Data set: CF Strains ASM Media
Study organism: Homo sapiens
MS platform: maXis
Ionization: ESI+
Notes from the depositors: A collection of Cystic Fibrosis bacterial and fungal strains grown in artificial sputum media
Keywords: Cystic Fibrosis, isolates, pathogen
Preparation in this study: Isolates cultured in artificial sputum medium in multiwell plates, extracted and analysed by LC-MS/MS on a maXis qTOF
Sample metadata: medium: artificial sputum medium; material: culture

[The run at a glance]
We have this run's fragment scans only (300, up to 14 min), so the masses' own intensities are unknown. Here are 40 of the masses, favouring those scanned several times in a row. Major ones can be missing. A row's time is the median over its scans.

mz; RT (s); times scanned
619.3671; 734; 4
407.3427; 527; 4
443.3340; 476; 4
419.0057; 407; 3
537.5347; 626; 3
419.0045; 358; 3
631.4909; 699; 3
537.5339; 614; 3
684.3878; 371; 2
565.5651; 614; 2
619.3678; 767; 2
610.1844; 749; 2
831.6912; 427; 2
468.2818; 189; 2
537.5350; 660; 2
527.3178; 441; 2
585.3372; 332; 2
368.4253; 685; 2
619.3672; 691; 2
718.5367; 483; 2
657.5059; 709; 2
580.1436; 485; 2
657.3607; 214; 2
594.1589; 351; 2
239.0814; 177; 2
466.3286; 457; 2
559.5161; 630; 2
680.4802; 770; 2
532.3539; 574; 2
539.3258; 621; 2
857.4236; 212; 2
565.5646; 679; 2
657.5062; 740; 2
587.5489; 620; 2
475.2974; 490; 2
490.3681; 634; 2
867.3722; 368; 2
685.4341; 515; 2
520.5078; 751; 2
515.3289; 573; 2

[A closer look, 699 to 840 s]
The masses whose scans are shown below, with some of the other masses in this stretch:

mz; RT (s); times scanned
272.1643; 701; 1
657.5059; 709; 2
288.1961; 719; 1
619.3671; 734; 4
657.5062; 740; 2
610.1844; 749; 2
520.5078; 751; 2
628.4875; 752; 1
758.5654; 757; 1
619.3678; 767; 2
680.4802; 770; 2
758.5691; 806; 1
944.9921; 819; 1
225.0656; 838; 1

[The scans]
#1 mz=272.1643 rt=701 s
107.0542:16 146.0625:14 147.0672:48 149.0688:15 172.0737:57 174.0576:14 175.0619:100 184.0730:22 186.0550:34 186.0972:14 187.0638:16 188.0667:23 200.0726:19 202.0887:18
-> C17H22NO2+; most likely C17H21NO2 as [M+H]+. No structure assigned. Some main peaks are unassigned, so the spectrum may be mixed.

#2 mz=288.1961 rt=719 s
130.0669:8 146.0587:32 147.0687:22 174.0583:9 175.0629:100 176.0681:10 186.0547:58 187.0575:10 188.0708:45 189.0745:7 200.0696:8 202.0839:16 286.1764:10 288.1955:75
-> The ion is C18H26NO2+. This scan alone may not settle the call. Confidence 0.95.
Assigned peaks:
- m/z 188.0708 C11H10NO2+ (C7H16 lost)
- m/z 288.1955 precursor

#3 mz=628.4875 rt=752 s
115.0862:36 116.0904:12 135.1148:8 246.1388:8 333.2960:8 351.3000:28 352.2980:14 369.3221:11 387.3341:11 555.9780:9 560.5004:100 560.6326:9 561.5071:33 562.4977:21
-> Low-mass fragments fit 115.0862 C5H11N2O+. No formula scored well. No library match.

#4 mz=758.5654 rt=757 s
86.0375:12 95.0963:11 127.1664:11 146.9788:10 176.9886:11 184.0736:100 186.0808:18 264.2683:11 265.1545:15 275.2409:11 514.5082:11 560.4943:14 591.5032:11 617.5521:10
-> Best ion formula, uncertain: C42H81NO8P+. Confidence 0.90. Class: Glycerophospholipids.
Assigned peaks:
- m/z 184.0736 C5H15NO4P+
- m/z 264.2683 C18H34N+
- m/z 265.1545 C12H26O4P+
- m/z 617.5521 C40H73O4+ (C2H8NO4P lost)

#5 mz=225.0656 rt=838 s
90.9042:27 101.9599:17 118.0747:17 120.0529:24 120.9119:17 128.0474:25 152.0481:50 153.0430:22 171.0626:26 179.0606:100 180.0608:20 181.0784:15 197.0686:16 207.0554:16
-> Tentatively phenazine-1-carboxylic acid, O=C(O)c1cccc2nc3ccccc3nc12 (C13H8N2O2, [M+H]+). Some main peaks are unassigned, so the spectrum may be mixed.

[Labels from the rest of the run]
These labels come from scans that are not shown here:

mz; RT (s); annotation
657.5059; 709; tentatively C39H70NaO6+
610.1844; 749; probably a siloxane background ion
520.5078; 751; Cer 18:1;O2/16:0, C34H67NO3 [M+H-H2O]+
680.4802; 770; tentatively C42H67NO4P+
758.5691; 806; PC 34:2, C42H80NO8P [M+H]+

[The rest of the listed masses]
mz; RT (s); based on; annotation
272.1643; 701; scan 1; probably C17H21NO2 [M+H]+ (the spectrum may be mixed)
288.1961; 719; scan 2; probably C18H26NO2+
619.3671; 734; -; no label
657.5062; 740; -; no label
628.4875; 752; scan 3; no label
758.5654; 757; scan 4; tentatively C42H81NO8P+
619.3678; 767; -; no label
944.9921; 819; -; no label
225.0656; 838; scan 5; tentatively phenazine-1-carboxylic acid, C13H8N2O2 [M+H]+ (the spectrum may be mixed)